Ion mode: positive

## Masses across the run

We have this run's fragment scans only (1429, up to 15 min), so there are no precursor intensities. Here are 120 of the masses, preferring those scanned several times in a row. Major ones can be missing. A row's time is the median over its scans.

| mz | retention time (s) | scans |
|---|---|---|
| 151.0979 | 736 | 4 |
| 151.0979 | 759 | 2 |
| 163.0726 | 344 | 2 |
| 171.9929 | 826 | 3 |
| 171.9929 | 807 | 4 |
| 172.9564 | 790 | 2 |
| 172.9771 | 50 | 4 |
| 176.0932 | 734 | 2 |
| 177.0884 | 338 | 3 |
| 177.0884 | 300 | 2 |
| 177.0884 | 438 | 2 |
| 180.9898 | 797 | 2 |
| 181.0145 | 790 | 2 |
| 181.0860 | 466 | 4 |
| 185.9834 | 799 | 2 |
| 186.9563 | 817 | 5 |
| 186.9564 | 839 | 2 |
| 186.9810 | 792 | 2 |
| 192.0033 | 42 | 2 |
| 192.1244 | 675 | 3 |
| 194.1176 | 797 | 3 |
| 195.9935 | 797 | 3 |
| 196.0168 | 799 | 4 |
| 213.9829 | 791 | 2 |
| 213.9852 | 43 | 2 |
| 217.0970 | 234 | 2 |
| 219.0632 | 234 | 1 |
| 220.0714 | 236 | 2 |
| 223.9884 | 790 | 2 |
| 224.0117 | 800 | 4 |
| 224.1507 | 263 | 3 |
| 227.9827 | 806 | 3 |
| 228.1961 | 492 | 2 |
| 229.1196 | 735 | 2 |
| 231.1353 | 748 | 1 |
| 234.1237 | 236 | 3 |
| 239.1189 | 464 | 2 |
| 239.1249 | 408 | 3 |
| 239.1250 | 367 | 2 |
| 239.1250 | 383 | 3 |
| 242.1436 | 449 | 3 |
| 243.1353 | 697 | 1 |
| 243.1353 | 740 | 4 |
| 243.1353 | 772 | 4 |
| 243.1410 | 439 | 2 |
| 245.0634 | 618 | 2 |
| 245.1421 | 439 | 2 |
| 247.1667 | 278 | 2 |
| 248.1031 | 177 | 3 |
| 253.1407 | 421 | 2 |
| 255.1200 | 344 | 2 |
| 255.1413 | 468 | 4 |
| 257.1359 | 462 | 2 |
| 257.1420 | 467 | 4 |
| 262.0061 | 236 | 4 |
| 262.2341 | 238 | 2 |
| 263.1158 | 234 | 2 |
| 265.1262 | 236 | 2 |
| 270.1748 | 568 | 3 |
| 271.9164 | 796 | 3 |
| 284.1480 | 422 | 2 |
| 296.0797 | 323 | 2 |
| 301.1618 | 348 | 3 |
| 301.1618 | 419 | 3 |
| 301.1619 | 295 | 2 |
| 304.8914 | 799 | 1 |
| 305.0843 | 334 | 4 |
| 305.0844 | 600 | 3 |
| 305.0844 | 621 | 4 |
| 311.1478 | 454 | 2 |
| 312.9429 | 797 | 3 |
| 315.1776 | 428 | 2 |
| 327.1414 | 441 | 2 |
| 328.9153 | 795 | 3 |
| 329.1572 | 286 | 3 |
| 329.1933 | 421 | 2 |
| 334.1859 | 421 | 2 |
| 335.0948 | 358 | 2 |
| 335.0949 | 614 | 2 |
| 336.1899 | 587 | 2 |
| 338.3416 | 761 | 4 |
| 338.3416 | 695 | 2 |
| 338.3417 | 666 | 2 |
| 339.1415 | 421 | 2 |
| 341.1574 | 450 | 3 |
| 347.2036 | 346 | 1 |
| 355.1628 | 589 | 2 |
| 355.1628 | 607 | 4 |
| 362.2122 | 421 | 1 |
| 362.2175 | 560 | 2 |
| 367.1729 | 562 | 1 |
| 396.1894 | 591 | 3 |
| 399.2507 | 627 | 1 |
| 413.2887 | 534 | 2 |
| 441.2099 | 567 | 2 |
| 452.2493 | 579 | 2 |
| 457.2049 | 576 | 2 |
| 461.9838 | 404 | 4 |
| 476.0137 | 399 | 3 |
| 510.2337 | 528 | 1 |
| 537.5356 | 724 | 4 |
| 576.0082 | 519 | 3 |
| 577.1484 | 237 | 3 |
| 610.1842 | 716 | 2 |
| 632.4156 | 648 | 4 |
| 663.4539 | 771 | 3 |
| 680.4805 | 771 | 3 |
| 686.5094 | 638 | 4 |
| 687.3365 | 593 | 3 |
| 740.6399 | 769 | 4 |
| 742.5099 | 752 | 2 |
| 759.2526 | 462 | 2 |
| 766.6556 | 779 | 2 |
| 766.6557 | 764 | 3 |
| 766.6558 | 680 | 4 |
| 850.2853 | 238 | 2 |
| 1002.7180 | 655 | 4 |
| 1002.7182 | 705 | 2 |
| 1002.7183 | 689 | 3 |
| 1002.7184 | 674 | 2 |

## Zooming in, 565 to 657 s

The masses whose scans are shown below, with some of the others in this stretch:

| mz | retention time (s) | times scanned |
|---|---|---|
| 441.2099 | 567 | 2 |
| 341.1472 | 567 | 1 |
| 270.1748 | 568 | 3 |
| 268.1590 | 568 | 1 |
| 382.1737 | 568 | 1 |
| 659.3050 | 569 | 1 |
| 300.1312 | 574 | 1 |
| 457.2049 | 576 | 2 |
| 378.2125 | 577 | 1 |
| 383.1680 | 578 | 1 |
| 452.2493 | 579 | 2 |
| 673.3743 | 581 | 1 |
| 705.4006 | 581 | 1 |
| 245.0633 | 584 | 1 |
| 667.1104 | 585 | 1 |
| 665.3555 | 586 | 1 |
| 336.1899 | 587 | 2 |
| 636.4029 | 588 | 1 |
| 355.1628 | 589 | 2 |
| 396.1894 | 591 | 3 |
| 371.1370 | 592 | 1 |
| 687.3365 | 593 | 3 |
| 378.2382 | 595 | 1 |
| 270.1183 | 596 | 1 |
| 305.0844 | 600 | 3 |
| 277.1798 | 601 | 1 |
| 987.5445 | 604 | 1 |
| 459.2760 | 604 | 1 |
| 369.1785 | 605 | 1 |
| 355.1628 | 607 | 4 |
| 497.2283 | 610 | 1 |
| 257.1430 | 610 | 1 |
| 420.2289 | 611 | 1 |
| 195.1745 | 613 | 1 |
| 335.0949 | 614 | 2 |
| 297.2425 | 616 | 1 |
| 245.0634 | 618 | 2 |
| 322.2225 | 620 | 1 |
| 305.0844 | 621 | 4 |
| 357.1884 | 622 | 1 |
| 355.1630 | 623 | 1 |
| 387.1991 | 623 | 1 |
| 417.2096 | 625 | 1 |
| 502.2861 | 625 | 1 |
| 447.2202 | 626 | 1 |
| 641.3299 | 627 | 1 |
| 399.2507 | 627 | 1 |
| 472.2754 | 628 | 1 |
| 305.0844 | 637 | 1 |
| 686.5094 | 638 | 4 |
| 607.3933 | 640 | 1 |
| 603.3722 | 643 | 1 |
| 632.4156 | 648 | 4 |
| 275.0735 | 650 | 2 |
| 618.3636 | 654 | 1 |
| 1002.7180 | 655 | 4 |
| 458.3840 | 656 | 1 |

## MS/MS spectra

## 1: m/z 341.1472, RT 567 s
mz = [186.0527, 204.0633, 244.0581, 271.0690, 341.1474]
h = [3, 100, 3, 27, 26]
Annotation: Tentatively CCC(C)(C)c1cc(NC(=O)c2c(OC)cccc2OC)on1 or a related isomer (C17H22N2O4, [M+Na]+).
Structure candidates for C17H22N2O4 [M+Na]+, most likely first: CCC(C)(C)c1cc(NC(=O)c2c(OC)cccc2OC)on1, p=0.18; other, p=0.82
Peaks: 341.1474 = C17H22N2NaO4+ (precursor); 271.0690 = C12H12N2NaO4+ (C5H10 lost); 204.0633 = C9H11NNaO3+ (C8H11NO lost)

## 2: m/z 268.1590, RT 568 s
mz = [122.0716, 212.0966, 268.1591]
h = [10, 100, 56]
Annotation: C12H22N5S+; most likely C12H21N5S as [M+H]+. No structure assigned.
Structure candidates for C12H21N5S [M+H]+, most likely first: CSc1nc(NC2CC2)nc(N(C)C(C)(C)C)n1 (in silico), p=0.15; CSc1nc(NC(C)(C)C)nc(N(C)C2CC2)n1 (in silico), p=0.05; other, p=0.80
Peaks: 268.1591 = C12H22N5S+ (precursor); 212.0966 = C8H14N5S+ (C4H8 lost); 122.0716 = C6H8N3+ (C6H14N2S lost)

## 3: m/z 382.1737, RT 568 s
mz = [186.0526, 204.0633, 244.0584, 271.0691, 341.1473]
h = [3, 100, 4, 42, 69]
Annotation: Composition C19H25N3NaO4+; not identified further. Another ion of the same compound would help confirm this.
Peaks: 341.1473 = C17H22N2NaO4+ (C2H3N lost); 271.0691 = C12H12N2NaO4+ (C7H13N lost); 204.0633 = C9H11NNaO3+ (C10H14N2O lost)

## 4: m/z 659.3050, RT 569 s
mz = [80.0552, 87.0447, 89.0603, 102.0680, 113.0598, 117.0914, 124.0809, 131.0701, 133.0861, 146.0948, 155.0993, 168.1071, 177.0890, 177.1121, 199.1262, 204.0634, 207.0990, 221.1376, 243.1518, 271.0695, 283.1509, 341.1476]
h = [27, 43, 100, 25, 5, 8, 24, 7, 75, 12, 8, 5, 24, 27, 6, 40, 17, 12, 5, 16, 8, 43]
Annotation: Elutes with scan 1, and together they fit one molecule, C17H22N2O4, as [M+Na]+ there and [2M+Na]+ here. That would make the ion C34H44N4NaO8+.
Peaks: 283.1509 = C10H23N2O7+; 271.0695 = C12H12N2NaO4+; 204.0634 = C9H11NNaO3+; 177.0890 = C9H14NaO2+; 146.0948 = C8H13NNa+; 131.0701 = C6H11O3+; 117.0914 = C6H13O2+; 113.0598 = C6H9O2+; 87.0447 = C4H7O2+

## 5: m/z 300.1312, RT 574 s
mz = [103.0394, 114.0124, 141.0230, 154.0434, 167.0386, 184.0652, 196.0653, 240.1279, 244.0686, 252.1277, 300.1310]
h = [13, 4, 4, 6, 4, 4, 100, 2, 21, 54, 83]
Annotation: Losses from the precursor: CH4S to 252.1277, C4H8 to 244.0686. Fragments with one fitting formula: 103.0394 C4H7O3+.

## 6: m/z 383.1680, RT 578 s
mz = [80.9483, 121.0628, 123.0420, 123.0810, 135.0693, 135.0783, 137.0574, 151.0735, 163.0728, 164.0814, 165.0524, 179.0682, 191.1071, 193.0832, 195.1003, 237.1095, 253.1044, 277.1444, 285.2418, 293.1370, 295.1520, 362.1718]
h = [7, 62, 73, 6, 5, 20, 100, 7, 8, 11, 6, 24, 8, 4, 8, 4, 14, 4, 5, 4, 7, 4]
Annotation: C17H28NaO8+; most likely C17H28O8 as [M+Na]+. No structure assigned.
Peaks: 295.1520 = C14H24NaO5+ (C3H4O3 lost); 293.1370 = C14H22NaO5+ (C3H6O3 lost); 195.1003 = C9H16NaO3+ (C8H12O5 lost); 193.0832 = C9H14NaO3+ (C8H14O5 lost); 191.1071 = C12H15O2+; 179.0682 = C8H12NaO3+; 165.0524 = C7H10NaO3+; 163.0728 = C8H12NaO2+; 151.0735 = C7H12NaO2+; 137.0574 = C6H10NaO2+; 135.0783 = C7H12NaO+; 123.0810 = C8H11O+; 123.0420 = C5H8NaO2+; 121.0628 = C6H10NaO+

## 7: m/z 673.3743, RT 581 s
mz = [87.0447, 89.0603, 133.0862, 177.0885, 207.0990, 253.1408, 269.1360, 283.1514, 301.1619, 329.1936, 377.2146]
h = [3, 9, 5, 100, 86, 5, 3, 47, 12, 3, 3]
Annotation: Fragments with one fitting formula: 133.0862 C6H13O3+, 89.0603 C4H9O2+.

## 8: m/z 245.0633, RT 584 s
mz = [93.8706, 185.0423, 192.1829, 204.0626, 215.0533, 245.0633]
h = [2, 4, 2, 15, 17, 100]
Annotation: Losses from the precursor: CH2O to 215.0533, C2H4O2 to 185.0423.

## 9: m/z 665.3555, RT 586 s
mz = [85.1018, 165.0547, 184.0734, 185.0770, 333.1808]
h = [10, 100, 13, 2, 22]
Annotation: Likely Isoxaben, CCC(C)(CC)c1cc(NC(=O)c2c(OC)cccc2OC)on1 (C18H24N2O4, [2M+H]+). Another ion of the same compound would help confirm this.
Peaks: 333.1808 = C18H25N2O4+; 165.0547 = C9H9O3+; 85.1018 = C6H13+

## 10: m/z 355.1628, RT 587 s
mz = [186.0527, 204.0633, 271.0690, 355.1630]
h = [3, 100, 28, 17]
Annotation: Appears at about the same time as scan 9, and the two masses fit one molecule, C18H24N2O4, as [2M+H]+ there and [M+Na]+ here. C18H24N2O4, seen as [M+Na]+; assigned to Isoxaben, CCC(C)(CC)c1cc(NC(=O)c2c(OC)cccc2OC)on1. Likely class: Benzene and substituted derivatives.
Structure candidates for C18H24N2O4 [M+Na]+, most likely first: Isoxaben, CCC(C)(CC)c1cc(NC(=O)c2c(OC)cccc2OC)on1, p=0.93; other, p=0.07
Peaks: 355.1630 = C18H24N2NaO4+ (precursor); 271.0690 = C12H12N2NaO4+ (C6H12 lost); 204.0633 = C9H11NNaO3+ (C9H13NO lost)

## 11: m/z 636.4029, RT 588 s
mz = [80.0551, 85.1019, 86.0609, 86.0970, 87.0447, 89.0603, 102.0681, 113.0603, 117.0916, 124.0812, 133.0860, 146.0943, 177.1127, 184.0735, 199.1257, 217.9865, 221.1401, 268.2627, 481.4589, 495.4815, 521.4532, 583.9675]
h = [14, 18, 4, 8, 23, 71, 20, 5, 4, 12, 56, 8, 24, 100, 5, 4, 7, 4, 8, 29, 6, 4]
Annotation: Ranked ion formulas (unconfirmed): C35H59NO7P+ 0.68. Top candidate: [M+H]+ of C35H58NO7P. Assuming C35H59NO7P+: assigned ions: 217.9865 C6H5NO6P+, 184.0735 C5H15NO4P+, 117.0916 C6H13O2+, 113.0603 C6H9O2+, 87.0447 C4H7O2+, 86.0970 C5H12N+, 86.0609 C4H8NO+, 85.1019 C6H13+.

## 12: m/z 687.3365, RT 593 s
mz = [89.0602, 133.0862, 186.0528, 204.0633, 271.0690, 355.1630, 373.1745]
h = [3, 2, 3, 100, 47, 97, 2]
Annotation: Composition C36H48N4NaO8+; not identified further.
Peaks: 204.0633 = C9H11NNaO3+

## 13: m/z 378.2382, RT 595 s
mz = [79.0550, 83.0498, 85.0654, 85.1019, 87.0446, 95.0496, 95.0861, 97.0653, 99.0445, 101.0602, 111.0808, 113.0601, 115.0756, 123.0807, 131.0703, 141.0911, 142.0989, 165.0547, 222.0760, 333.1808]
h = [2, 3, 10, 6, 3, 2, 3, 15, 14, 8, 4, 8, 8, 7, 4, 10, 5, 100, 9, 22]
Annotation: Losses from the precursor: C2H7N to 333.1808. Fragments with one fitting formula: 141.0911 C8H13O2+, 123.0807 C8H11O+, 115.0756 C6H11O2+, 113.0601 C6H9O2+, 101.0602 C5H9O2+, 99.0445 C5H7O2+, 97.0653 C6H9O+, 85.1019 C6H13+, 85.0654 C5H9O+. Ranked ion formulas (unconfirmed): C20H32N3O4+ 0.32.

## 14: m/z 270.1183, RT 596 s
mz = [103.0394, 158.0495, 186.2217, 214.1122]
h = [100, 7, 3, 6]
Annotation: Ion formula probably C9H20NO8+.
Peaks: 103.0394 = C4H7O3+ (C5H13NO5 lost)

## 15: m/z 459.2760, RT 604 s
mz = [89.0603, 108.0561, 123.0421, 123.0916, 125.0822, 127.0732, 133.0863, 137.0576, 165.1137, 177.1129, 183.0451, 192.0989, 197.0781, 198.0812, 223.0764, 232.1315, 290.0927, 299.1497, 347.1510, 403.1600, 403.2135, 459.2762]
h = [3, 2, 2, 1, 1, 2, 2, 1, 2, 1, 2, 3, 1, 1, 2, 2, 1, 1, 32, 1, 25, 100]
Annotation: Losses from the precursor: C4H8 to 403.2135. Fragments with one fitting formula: 133.0863 C6H13O3+, 108.0561 C5H6N3+, 89.0603 C4H9O2+.

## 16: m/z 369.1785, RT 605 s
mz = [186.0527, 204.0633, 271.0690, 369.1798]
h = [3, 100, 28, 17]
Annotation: Ranked ion formulas (unconfirmed): C19H26N2NaO4+ 0.16.

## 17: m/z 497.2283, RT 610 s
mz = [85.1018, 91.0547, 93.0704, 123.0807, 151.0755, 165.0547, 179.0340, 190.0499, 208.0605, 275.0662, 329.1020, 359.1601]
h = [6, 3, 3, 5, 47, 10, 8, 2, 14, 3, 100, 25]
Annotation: Ion formula probably C27H33N2O7+.
Peaks: 359.1601 = C19H23N2O5+ (C8H10O2 lost); 329.1020 = C18H17O6+ (C9H16N2O lost); 208.0605 = C10H10NO4+; 179.0340 = C9H7O4+; 165.0547 = C9H9O3+; 151.0755 = C9H11O2+; 123.0807 = C8H11O+; 85.1018 = C6H13+

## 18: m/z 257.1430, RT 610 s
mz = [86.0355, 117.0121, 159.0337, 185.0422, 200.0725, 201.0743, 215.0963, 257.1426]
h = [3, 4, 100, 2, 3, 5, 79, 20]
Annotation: Losses from the precursor: C3H6 to 215.0963. Ranked ion formulas (unconfirmed): C11H21N4OS+ 0.81. Top candidate: [M+H]+ of C11H20N4OS. Assuming C11H21N4OS+: fragment formulas: 215.0963 C8H15N4OS+, 159.0337 C4H7N4OS+.

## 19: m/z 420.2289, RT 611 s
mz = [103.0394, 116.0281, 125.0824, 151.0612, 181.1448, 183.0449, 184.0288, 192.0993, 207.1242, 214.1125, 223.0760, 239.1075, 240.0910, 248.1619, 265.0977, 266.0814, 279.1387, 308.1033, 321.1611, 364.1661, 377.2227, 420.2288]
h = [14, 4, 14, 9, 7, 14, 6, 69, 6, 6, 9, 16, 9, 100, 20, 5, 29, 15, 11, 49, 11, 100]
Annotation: Fragments with one fitting formula: 125.0824 C5H9N4+, 103.0394 C4H7O3+.

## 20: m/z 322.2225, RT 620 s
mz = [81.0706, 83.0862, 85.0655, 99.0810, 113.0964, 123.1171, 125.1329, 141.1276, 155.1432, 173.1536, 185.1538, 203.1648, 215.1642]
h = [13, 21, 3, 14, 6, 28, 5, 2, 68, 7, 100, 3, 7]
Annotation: C15H32NO6+; most likely C15H28O6 as [M+NH4]+. No structure assigned.
Structure candidates for C15H28O6 [M+NH4]+, most likely first: 9-(acetyloxymethoxy)nonoxymethyl acetate, CC(=O)OCOCCCCCCCCCOCOC(C)=O, p=0.16; other, p=0.84
Peaks: 215.1642 = C12H23O3+ (C3H9NO3 lost); 185.1538 = C11H21O2+ (C4H11NO4 lost); 173.1536 = C10H21O2+ (C5H11NO4 lost); 155.1432 = C10H19O+ (C5H13NO5 lost); 125.1329 = C9H17+ (C6H15NO6 lost); 123.1171 = C9H15+; 113.0964 = C7H13O+; 99.0810 = C6H11O+; 83.0862 = C6H11+; 81.0706 = C6H9+

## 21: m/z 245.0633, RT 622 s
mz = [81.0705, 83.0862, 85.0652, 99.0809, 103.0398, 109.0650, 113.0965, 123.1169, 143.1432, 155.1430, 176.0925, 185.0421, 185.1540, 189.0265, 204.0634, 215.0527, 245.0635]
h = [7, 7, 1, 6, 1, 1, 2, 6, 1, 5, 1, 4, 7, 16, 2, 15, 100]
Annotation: Losses from the precursor: CH2O to 215.0527, C2H4O2 to 185.0421. Fragments with one fitting formula: 103.0398 C4H7O3+, 85.0652 C5H9O+, 81.0705 C6H9+.

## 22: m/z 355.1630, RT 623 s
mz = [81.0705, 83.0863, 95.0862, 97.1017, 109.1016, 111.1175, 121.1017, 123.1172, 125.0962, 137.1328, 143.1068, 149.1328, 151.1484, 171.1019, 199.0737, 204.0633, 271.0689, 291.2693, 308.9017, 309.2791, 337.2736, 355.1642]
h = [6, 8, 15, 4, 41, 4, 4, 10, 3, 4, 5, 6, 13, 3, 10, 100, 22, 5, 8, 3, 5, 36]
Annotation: Likely Isoxaben, CCC(C)(CC)c1cc(NC(=O)c2c(OC)cccc2OC)on1 (C18H24N2O4, [M+Na]+). Likely class: Benzene and substituted derivatives.
Structure candidates for C18H24N2O4 [M+Na]+, most likely first: Isoxaben, CCC(C)(CC)c1cc(NC(=O)c2c(OC)cccc2OC)on1, p=0.70; 10-(2-cyanoprop-2-enoyloxy)decyl 2-cyanoprop-2-enoate, C=C(C#N)C(=O)OCCCCCCCCCCOC(=O)C(=C)C#N, p=0.03; other, p=0.27
Peaks: 355.1642 = C18H24N2NaO4+ (precursor); 271.0689 = C12H12N2NaO4+ (C6H12 lost); 204.0633 = C9H11NNaO3+ (C9H13NO lost); 199.0737 = C11H12NaO2+ (C7H12N2O2 lost); 151.1484 = C11H19+; 149.1328 = C11H17+; 143.1068 = C8H15O2+; 137.1328 = C10H17+; 123.1172 = C9H15+; 121.1017 = C9H13+; 109.1016 = C8H13+; 95.0862 = C7H11+; 83.0863 = C6H11+; 81.0705 = C6H9+

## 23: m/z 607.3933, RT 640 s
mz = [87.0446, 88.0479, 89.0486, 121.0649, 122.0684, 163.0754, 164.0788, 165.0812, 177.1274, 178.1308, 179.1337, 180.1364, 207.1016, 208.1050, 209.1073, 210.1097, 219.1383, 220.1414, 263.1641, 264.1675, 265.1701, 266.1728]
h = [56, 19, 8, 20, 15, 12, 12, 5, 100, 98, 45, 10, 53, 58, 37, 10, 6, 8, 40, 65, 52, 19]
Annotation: Fragments with one fitting formula: 121.0649 C8H9O+, 87.0446 C4H7O2+.

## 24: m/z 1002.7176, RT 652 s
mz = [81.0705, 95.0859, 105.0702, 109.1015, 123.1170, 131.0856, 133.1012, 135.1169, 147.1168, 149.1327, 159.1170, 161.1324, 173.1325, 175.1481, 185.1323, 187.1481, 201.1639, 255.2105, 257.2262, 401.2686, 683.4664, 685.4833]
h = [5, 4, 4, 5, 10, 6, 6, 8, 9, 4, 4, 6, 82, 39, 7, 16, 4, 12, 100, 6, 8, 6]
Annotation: Ion formula probably C65H96NO7+.
Peaks: 685.4833 = C45H65O5+; 401.2686 = C25H37O4+; 201.1639 = C15H21+; 187.1481 = C14H19+; 185.1323 = C14H17+; 175.1481 = C13H19+; 173.1325 = C13H17+; 161.1324 = C12H17+; 149.1327 = C11H17+; 147.1168 = C11H15+; 135.1169 = C10H15+; 133.1012 = C10H13+; 131.0856 = C10H11+; 123.1170 = C9H15+; 109.1015 = C8H13+; 95.0859 = C7H11+; 81.0705 = C6H9+

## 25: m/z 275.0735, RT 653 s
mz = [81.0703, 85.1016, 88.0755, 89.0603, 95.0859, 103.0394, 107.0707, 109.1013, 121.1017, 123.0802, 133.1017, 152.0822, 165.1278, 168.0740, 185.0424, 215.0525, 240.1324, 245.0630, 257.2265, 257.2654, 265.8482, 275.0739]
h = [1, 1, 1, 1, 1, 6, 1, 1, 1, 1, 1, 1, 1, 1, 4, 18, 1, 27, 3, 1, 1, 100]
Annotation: Ion formula probably C9H16NaO8+.
Structure candidates for C9H16O8 [M+Na]+, most likely first: acetyloxymethoxymethoxymethoxymethoxymethyl acetate, CC(=O)OCOCOCOCOCOC(C)=O, p=0.18; other, p=0.82
Peaks: 275.0739 = C9H16NaO8+ (precursor); 245.0630 = C8H14NaO7+ (CH2O lost); 215.0525 = C7H12NaO6+ (C2H4O2 lost); 185.0424 = C6H10NaO5+ (C3H6O3 lost); 103.0394 = C4H7O3+ (C5H9NaO5 lost)

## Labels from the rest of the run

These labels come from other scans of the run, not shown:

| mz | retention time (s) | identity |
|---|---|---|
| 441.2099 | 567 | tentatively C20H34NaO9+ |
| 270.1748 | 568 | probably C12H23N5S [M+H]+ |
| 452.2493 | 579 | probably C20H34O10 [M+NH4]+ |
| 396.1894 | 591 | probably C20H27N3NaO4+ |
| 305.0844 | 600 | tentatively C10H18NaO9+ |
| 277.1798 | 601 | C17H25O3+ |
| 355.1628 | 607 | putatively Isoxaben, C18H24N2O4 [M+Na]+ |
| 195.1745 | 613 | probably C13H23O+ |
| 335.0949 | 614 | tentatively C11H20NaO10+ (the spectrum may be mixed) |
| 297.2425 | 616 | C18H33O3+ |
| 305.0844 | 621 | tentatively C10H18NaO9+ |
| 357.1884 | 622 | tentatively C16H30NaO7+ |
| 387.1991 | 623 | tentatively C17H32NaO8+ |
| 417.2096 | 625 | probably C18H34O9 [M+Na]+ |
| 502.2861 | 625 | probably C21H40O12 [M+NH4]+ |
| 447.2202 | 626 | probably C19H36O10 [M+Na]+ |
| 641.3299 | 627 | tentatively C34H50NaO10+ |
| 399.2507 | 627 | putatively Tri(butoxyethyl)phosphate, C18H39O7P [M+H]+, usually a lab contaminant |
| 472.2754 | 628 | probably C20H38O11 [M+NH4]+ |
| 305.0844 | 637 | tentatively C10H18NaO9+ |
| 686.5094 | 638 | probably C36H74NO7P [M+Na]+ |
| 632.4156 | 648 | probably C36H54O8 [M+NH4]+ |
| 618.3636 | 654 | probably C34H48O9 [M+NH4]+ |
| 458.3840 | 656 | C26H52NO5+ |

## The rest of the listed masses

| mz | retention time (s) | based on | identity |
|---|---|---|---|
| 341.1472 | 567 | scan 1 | tentatively CCC(C)(C)c1cc(NC(=O)c2c(OC)cccc2OC)on1 or an isomer, C17H22N2O4 [M+Na]+ |
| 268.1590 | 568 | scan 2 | probably C12H21N5S [M+H]+ |
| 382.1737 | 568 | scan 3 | probably C19H25N3NaO4+ |
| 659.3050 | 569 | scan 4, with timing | probably [2M+Na]+ of the molecule that gives 341.1472 (tentatively CCC(C)(C)c1cc(NC(=O)c2c(OC)cccc2OC)on1 or an isomer) |
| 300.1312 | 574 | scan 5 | no label |
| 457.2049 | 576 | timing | probably [M+Na]+ of the molecule that gives 452.2493 (C20H34O10) |
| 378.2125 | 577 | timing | probably [M+NH4]+ of the molecule that gives 383.1680 (C17H28O8) |
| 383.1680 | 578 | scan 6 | probably C17H28O8 [M+Na]+ |
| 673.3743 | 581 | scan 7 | no label |
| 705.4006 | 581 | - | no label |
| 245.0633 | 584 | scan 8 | no label |
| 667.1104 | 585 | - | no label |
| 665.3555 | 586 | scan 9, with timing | probably [2M+H]+ of the molecule that gives 355.1628 (Isoxaben) |
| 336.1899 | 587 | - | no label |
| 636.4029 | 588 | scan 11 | no label |
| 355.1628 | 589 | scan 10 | Isoxaben, C18H24N2O4 [M+Na]+ |
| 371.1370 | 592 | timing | probably [M+K]+ of the molecule that gives 355.1628 (Isoxaben) |
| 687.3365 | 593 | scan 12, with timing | probably [2M+Na]+ of the molecule that gives 355.1628 (Isoxaben) |
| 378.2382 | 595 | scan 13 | no label |
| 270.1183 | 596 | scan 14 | tentatively C9H20NO8+ |
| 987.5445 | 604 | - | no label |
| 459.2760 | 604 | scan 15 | no label |
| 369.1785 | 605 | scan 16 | no label |
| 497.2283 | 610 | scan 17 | tentatively C27H33N2O7+ |
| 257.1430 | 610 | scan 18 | no label |
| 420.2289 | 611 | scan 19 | no label |
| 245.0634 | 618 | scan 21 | no label |
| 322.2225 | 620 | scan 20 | probably C15H28O6 [M+NH4]+ |
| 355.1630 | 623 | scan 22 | likely Isoxaben, C18H24N2O4 [M+Na]+ |
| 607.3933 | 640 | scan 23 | no label |
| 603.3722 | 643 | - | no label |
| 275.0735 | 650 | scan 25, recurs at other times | tentatively C9H16NaO8+ (perhaps background, or a peak's tail) |
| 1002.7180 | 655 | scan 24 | tentatively C65H96NO7+ |

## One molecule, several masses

- At 567 s, 2 masses probably come from one molecule, tentatively CCC(C)(C)c1cc(NC(=O)c2c(OC)cccc2OC)on1 or an isomer (C17H22N2O4): 341.1472 [M+Na]+ and 659.3050 [2M+Na]+.
- At 578 s, 2 masses probably come from one molecule, C17H28O8: 383.1680 [M+Na]+ and 378.2125 [M+NH4]+.
- At 579 s, 2 masses probably come from one molecule, C20H34O10: 452.2493 [M+NH4]+ and 457.2049 [M+Na]+.
- At 589 s, 4 masses probably come from one molecule, Isoxaben (C18H24N2O4): 355.1628 [M+Na]+, 371.1370 [M+K]+, 665.3555 [2M+H]+ and 687.3365 [2M+Na]+.